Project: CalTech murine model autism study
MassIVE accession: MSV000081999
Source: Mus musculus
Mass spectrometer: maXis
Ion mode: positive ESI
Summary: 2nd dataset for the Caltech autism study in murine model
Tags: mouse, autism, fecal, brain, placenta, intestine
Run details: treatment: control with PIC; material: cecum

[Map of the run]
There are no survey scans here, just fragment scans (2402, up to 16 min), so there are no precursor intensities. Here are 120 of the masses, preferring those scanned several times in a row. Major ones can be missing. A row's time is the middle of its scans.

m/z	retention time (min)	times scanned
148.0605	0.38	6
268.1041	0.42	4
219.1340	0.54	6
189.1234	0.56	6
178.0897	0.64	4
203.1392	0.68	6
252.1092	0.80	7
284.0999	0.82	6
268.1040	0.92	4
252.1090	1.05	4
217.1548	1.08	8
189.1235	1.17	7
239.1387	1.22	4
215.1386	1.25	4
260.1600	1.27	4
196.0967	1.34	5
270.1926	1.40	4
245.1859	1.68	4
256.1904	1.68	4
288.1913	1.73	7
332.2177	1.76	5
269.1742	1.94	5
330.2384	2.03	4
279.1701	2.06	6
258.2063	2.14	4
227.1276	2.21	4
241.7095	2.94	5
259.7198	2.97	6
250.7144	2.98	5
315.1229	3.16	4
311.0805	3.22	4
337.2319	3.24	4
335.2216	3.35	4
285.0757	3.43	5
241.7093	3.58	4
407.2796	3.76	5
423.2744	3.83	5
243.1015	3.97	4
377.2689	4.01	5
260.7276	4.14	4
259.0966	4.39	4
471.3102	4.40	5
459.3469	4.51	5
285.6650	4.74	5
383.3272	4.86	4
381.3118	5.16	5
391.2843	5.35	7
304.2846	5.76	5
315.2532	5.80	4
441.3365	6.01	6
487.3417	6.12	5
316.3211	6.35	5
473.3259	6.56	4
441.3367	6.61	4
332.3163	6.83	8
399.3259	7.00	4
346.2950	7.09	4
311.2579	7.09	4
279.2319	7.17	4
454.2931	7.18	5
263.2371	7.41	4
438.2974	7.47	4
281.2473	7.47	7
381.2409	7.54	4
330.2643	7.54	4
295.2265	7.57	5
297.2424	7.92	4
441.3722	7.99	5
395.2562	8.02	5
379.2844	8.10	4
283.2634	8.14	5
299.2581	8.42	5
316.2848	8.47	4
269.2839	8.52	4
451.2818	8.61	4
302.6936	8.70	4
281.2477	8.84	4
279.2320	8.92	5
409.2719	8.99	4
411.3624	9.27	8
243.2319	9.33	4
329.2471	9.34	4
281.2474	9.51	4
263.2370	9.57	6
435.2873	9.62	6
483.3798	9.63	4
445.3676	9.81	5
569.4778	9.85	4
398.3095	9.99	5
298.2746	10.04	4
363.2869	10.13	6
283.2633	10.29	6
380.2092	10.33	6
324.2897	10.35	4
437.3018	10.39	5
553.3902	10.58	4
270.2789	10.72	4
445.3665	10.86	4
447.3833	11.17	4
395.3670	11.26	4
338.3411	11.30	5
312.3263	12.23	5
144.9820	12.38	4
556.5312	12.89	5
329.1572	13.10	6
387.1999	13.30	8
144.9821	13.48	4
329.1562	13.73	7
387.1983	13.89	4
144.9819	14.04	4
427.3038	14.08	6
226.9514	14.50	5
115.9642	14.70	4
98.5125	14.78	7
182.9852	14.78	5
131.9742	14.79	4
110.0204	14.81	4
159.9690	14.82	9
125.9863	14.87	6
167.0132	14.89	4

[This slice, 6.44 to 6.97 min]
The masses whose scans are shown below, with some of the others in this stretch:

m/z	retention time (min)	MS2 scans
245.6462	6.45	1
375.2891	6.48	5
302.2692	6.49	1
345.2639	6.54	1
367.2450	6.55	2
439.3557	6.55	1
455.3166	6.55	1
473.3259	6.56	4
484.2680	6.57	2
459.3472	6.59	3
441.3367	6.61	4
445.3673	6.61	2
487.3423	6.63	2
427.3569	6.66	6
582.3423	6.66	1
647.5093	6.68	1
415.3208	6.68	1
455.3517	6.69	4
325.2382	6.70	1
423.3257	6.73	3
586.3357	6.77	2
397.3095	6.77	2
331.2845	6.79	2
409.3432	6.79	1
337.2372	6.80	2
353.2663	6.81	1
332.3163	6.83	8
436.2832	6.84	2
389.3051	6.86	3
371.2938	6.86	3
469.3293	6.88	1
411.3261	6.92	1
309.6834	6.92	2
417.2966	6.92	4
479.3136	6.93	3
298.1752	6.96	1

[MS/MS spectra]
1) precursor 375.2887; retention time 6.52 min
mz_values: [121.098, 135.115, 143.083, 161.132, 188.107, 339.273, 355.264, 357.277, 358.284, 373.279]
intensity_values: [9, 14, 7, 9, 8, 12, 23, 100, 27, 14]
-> Composition C24H39O3+; not identified further. Confidence 1.00.
Fragment ions: 161.132 = C12H17+; 357.277 = C24H37O2+ (H2O lost)

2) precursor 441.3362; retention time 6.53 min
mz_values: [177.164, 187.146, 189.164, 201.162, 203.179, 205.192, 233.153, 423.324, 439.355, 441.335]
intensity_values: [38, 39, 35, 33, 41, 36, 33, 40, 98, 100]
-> Ion C29H45O3+, likely [M+H]+ of C29H44O3; structure open. Confidence 0.80.
Fragment ions: 177.164 = C13H21+; 189.164 = C14H21+; 201.162 = C15H21+; 203.179 = C15H23+; 233.153 = C15H21O2+; 423.324 = C29H43O2+ (H2O lost); 441.335 = C29H45O3+ (precursor)

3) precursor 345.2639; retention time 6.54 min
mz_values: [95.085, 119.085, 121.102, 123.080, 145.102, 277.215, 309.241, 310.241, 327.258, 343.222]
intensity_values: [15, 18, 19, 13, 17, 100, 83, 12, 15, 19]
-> Composition C19H37O5+; not identified further. Confidence 0.98.
Fragment ions: 95.085 = C7H11+; 119.085 = C9H11+; 121.102 = C9H13+; 123.080 = C8H11O+; 145.102 = C11H13+; 277.215 = C18H29O2+; 309.241 = C19H33O3+ (2 H2O lost)

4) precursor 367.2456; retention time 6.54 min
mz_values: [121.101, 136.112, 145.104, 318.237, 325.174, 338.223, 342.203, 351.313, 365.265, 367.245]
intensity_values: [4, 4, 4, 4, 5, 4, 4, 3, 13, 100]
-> Composition C19H36NaO5+; not identified further. This ion alone may not settle the call.

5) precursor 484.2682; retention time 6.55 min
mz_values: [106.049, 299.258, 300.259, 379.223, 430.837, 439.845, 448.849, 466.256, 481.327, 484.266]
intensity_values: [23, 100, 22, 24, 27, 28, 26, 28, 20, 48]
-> Probably LPS 15:0, C21H42NO9P, as [M+H]+. This scan alone may not settle the call. Confidence 0.70.
Fragment ions: 106.049 = C3H8NO3+; 299.258 = C18H35O3+; 379.223 = C18H36O6P+; 466.256 = C21H41NO8P+ (H2O lost); 484.266 = C21H43NO9P+ (precursor)

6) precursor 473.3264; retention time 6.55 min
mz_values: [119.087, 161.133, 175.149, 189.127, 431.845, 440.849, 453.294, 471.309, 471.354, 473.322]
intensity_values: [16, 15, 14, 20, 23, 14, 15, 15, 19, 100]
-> Ion formula probably C29H45O5+.

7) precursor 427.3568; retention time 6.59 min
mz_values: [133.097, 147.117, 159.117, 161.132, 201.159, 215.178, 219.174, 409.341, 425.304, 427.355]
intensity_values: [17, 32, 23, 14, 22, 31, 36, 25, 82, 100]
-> Composition C29H47O2+; not identified further.

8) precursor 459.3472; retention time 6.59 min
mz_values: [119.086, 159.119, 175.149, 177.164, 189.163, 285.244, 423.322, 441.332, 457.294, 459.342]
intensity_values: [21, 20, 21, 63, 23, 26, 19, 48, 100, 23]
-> Composition C29H47O4+; not identified further. This scan alone may not settle the call.

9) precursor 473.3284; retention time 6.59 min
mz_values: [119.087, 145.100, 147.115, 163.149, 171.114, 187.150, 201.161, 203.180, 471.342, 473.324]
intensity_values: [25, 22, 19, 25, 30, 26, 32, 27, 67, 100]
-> Composition C29H45O5+; not identified further. This scan alone may not settle the call.

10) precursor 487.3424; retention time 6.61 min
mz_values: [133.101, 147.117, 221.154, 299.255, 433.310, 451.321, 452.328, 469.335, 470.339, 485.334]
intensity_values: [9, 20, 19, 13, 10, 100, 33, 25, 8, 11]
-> Ion C30H47O5+, likely [M+H]+ of C30H46O5; structure open. Confidence 0.79.
Fragment ions: 133.101 = C10H13+; 147.117 = C11H15+; 221.154 = C14H21O2+; 299.255 = C18H35O3+; 433.310 = C30H41O2+ (3 H2O lost); 451.321 = C30H43O3+ (2 H2O lost); 469.335 = C30H45O4+ (H2O lost)

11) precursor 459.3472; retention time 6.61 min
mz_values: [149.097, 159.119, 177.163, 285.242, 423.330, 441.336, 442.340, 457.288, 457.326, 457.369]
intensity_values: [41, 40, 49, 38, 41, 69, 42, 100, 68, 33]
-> Composition C29H47O4+; not identified further.

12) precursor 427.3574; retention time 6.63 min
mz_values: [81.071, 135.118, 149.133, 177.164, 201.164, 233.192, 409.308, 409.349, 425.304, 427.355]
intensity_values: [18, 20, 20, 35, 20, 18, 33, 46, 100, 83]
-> Ion formula probably C29H47O2+.

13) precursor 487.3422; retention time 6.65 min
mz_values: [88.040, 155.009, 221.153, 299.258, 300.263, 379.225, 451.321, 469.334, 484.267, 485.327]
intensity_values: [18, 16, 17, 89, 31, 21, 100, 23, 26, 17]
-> Ion C30H47O5+, likely [M+H]+ of C30H46O5; structure open. Confidence 0.79.
Fragment ions: 221.153 = C14H21O2+; 299.258 = C18H35O3+; 451.321 = C30H43O3+ (2 H2O lost); 469.334 = C30H45O4+ (H2O lost)

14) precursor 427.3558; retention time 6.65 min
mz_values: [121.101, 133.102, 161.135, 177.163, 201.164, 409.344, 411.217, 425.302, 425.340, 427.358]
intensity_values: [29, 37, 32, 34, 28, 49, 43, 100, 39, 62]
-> Ion formula probably C29H47O2+.

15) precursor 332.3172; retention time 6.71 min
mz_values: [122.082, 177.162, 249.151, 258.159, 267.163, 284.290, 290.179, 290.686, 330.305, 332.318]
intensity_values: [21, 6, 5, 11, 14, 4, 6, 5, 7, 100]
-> Ion formula probably C19H42NO3+. This scan alone may not settle the call.

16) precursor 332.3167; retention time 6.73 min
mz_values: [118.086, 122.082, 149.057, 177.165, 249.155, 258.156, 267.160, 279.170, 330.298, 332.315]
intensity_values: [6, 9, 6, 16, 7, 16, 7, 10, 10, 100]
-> Ion formula probably C19H42NO3+. This scan alone may not settle the call.

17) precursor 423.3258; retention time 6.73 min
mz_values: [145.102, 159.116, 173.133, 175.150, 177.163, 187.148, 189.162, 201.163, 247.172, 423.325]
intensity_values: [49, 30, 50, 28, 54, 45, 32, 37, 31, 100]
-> Composition C29H43O2+; not identified further. Confidence 1.00.
Fragment ions: 145.102 = C11H13+; 159.116 = C12H15+; 173.133 = C13H17+; 177.163 = C13H21+; 187.148 = C14H19+; 189.162 = C14H21+; 201.163 = C15H21+; 423.325 = C29H43O2+ (precursor)

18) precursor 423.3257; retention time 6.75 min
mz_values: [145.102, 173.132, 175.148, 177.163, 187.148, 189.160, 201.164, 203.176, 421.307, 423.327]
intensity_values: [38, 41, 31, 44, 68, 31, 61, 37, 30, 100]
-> Composition C29H43O2+; not identified further. Confidence 1.00.
Fragment ions: 145.102 = C11H13+; 173.132 = C13H17+; 175.148 = C13H19+; 177.163 = C13H21+; 187.148 = C14H19+; 201.164 = C15H21+; 423.327 = C29H43O2+ (precursor)

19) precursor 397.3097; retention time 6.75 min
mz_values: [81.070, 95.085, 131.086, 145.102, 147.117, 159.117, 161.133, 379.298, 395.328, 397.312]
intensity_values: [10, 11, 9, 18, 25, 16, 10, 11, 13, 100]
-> Composition C27H41O2+; not identified further. Confidence 0.96.
Fragment ions: 81.070 = C6H9+; 95.085 = C7H11+; 131.086 = C10H11+; 145.102 = C11H13+; 147.117 = C11H15+; 159.117 = C12H15+; 161.133 = C12H17+; 379.298 = C27H39O+ (H2O lost); 397.312 = C27H41O2+ (precursor)

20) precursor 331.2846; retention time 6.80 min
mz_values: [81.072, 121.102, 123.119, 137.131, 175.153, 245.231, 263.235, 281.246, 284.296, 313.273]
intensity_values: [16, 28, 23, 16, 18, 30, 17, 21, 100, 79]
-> Ion formula probably C19H39O4+. Some main peaks are unassigned, so the spectrum may be mixed.

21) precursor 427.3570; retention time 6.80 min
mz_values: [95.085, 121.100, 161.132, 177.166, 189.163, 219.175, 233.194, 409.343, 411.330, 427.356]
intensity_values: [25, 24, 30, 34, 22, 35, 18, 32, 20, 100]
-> Composition C29H47O2+; not identified further. Confidence 1.00.
Fragment ions: 95.085 = C7H11+; 161.132 = C12H17+; 189.163 = C14H21+; 219.175 = C15H23O+; 409.343 = C29H45O+ (H2O lost); 427.356 = C29H47O2+ (precursor)

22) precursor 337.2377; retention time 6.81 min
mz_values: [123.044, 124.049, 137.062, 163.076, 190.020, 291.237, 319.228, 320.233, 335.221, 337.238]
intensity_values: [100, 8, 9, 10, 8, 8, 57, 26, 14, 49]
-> Ion C20H33O4+, likely [M+H]+ of C20H32O4; structure open. Confidence 0.83.
Fragment ions: 123.044 = C7H7O2+; 163.076 = C10H11O2+; 319.228 = C20H31O3+ (H2O lost); 337.238 = C20H33O4+ (precursor)

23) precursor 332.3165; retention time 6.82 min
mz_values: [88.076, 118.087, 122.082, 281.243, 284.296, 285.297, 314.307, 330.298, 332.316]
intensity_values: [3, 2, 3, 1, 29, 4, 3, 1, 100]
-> Ion C19H42NO3+, likely [M+H]+ of C19H41NO3; structure open. Confidence 0.76.
Fragment ions: 88.076 = C4H10NO+; 118.087 = C5H12NO2+; 122.082 = C4H12NO3+; 284.296 = C18H38NO+ (CH4O2 lost); 314.307 = C19H40NO2+ (H2O lost); 332.316 = C19H42NO3+ (precursor)
Possible structures for C19H41NO3 [M+H]+ (probability): CCCCCCCCCCCCCCC[N+]([O-])(CCO)CCO (in silico) (0.20); something else (0.80)

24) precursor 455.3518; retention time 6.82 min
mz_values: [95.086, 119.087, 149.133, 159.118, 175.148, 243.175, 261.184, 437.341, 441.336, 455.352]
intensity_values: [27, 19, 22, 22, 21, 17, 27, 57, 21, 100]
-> Composition C30H47O3+; not identified further. Confidence 1.00.
Fragment ions: 95.086 = C7H11+; 119.087 = C9H11+; 149.133 = C11H17+; 175.148 = C13H19+; 243.175 = C17H23O+; 261.184 = C17H25O2+; 437.341 = C30H45O2+ (H2O lost); 441.336 = C29H45O3+ (CH2 lost); 455.352 = C30H47O3+ (precursor)

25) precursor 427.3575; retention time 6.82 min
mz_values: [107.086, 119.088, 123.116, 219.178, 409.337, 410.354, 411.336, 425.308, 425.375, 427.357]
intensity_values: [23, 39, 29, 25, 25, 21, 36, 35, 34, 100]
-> Ion formula probably C29H47O2+.

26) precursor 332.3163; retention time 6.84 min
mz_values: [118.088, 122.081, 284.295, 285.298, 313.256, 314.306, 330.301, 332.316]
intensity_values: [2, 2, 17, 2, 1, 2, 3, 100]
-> Ion C19H42NO3+, likely [M+H]+ of C19H41NO3; structure open. Confidence 0.79.
Fragment ions: 122.081 = C4H12NO3+; 284.295 = C18H38NO+ (CH4O2 lost); 314.306 = C19H40NO2+ (H2O lost); 332.316 = C19H42NO3+ (precursor)
Possible structures for C19H41NO3 [M+H]+ (probability): CCCCCCCCCCCCCCC[N+]([O-])(CCO)CCO (in silico) (0.20); something else (0.80)

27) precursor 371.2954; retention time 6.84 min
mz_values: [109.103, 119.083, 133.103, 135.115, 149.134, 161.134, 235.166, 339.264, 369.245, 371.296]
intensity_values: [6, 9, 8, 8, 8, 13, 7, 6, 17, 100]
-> Composition C25H39O2+; not identified further.

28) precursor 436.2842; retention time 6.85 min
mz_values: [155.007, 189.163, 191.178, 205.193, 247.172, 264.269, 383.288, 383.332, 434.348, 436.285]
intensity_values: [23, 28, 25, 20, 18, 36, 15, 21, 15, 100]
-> Not annotated.

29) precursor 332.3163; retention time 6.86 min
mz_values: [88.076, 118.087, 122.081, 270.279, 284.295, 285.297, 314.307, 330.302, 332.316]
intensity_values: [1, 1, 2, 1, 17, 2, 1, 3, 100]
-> Ion C19H42NO3+, likely [M+H]+ of C19H41NO3; structure open. Confidence 0.79.
Fragment ions: 88.076 = C4H10NO+; 118.087 = C5H12NO2+; 122.081 = C4H12NO3+; 270.279 = C17H36NO+ (C2H6O2 lost); 284.295 = C18H38NO+ (CH4O2 lost); 314.307 = C19H40NO2+ (H2O lost); 332.316 = C19H42NO3+ (precursor)
Possible structures for C19H41NO3 [M+H]+ (probability): CCCCCCCCCCCCCCC[N+]([O-])(CCO)CCO (in silico) (0.20); something else (0.80)

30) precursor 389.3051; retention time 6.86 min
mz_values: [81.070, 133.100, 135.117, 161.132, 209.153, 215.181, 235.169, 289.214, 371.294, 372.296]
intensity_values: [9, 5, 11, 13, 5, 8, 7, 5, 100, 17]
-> Composition C25H41O3+; not identified further. Confidence 1.00.
Fragment ions: 81.070 = C6H9+; 133.100 = C10H13+; 135.117 = C10H15+; 161.132 = C12H17+; 209.153 = C13H21O2+; 215.181 = C16H23+; 235.169 = C15H23O2+; 289.214 = C19H29O2+; 371.294 = C25H39O2+ (H2O lost)

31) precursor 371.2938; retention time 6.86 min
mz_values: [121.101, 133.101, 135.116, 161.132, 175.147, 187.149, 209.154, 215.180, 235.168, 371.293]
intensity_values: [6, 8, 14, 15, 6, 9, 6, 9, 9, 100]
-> Composition C25H39O2+; not identified further. Confidence 1.00.
Fragment ions: 121.101 = C9H13+; 133.101 = C10H13+; 135.116 = C10H15+; 161.132 = C12H17+; 175.147 = C13H19+; 187.149 = C14H19+; 209.154 = C13H21O2+; 215.180 = C16H23+; 235.168 = C15H23O2+; 371.293 = C25H39O2+ (precursor)

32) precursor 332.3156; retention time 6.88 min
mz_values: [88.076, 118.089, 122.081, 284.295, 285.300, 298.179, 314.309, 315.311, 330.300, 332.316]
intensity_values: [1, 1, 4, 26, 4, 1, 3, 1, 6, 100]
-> Ion formula probably C19H42NO3+. This scan alone may not settle the call. Confidence 0.90.
Fragment ions: 88.076 = C4H10NO+; 122.081 = C4H12NO3+; 284.295 = C18H38NO+ (CH4O2 lost); 332.316 = C19H42NO3+ (precursor)

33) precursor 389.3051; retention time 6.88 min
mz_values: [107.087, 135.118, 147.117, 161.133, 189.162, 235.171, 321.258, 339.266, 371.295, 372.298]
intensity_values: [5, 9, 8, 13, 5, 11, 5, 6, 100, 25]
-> Composition C25H41O3+; not identified further. Confidence 1.00. Likely class: Steroids and steroid derivatives.
Fragment ions: 135.118 = C10H15+; 147.117 = C11H15+; 161.133 = C12H17+; 235.171 = C15H23O2+; 321.258 = C24H33+; 339.266 = C24H35O+; 371.295 = C25H39O2+ (H2O lost)

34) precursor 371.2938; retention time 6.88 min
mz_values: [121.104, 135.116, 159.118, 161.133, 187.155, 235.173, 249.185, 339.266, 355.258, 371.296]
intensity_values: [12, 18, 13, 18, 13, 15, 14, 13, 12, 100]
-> Composition C25H39O2+; not identified further.

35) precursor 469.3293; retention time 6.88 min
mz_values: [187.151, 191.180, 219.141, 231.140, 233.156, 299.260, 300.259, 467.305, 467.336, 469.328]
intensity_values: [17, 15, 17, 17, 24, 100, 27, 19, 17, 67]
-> Composition C30H45O4+; not identified further. This scan alone may not settle the call. Confidence 0.94.
Fragment ions: 191.180 = C14H23+; 231.140 = C15H19O2+; 299.260 = C18H35O3+; 469.328 = C30H45O4+ (precursor)
Possible structures for C30H46O5 [M+H-H2O]+ (probability): CC1(C(=O)O)CCC2(C(=O)O)CCC3(C)C(=CCC4C5(C)CCC(O)C(C)(C)C5CCC43C)C2C1 (0.16); Quinovic acid, CC1CCC2(C(=O)O)CCC3(C(=O)O)C(=CCC4C5(C)CCC(O)C(C)(C)C5CCC43C)C2C1C (0.10); something else (0.74)

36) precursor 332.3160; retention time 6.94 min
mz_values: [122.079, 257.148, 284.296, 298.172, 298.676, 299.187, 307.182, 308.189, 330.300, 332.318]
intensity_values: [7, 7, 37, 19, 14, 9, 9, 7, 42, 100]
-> Ion formula probably C19H42NO3+.

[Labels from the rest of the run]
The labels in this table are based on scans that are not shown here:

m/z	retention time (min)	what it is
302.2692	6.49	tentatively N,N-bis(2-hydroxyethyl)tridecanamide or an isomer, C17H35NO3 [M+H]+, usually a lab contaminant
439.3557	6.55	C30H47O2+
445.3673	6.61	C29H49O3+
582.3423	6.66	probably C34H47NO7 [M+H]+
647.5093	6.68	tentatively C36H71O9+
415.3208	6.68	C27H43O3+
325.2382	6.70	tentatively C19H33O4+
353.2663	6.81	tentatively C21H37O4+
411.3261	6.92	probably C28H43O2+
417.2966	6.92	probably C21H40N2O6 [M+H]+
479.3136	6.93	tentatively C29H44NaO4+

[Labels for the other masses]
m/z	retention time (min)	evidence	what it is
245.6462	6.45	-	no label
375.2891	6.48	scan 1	C24H39O3+
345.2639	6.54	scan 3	C19H37O5+
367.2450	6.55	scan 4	probably C19H36NaO5+
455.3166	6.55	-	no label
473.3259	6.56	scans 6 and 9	tentatively C29H45O5+
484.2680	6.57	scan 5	likely LPS 15:0, C21H42NO9P [M+H]+
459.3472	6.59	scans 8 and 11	probably C29H47O4+
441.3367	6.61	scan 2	probably C29H44O3 [M+H]+
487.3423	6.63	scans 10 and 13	probably C30H46O5 [M+H]+
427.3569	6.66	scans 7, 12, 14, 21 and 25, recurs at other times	probably C29H47O2+ (perhaps background, or a peak's tail)
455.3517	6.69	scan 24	C30H47O3+
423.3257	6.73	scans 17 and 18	C29H43O2+
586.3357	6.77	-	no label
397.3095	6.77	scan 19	C27H41O2+
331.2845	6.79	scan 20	tentatively C19H39O4+ (the spectrum may be mixed)
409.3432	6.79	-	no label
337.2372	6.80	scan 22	probably C20H32O4 [M+H]+
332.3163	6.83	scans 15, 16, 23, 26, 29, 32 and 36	probably C19H41NO3 [M+H]+
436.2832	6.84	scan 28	no label
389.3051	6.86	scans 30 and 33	C25H41O3+
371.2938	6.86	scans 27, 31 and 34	probably C25H39O2+
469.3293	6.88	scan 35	probably C30H45O4+
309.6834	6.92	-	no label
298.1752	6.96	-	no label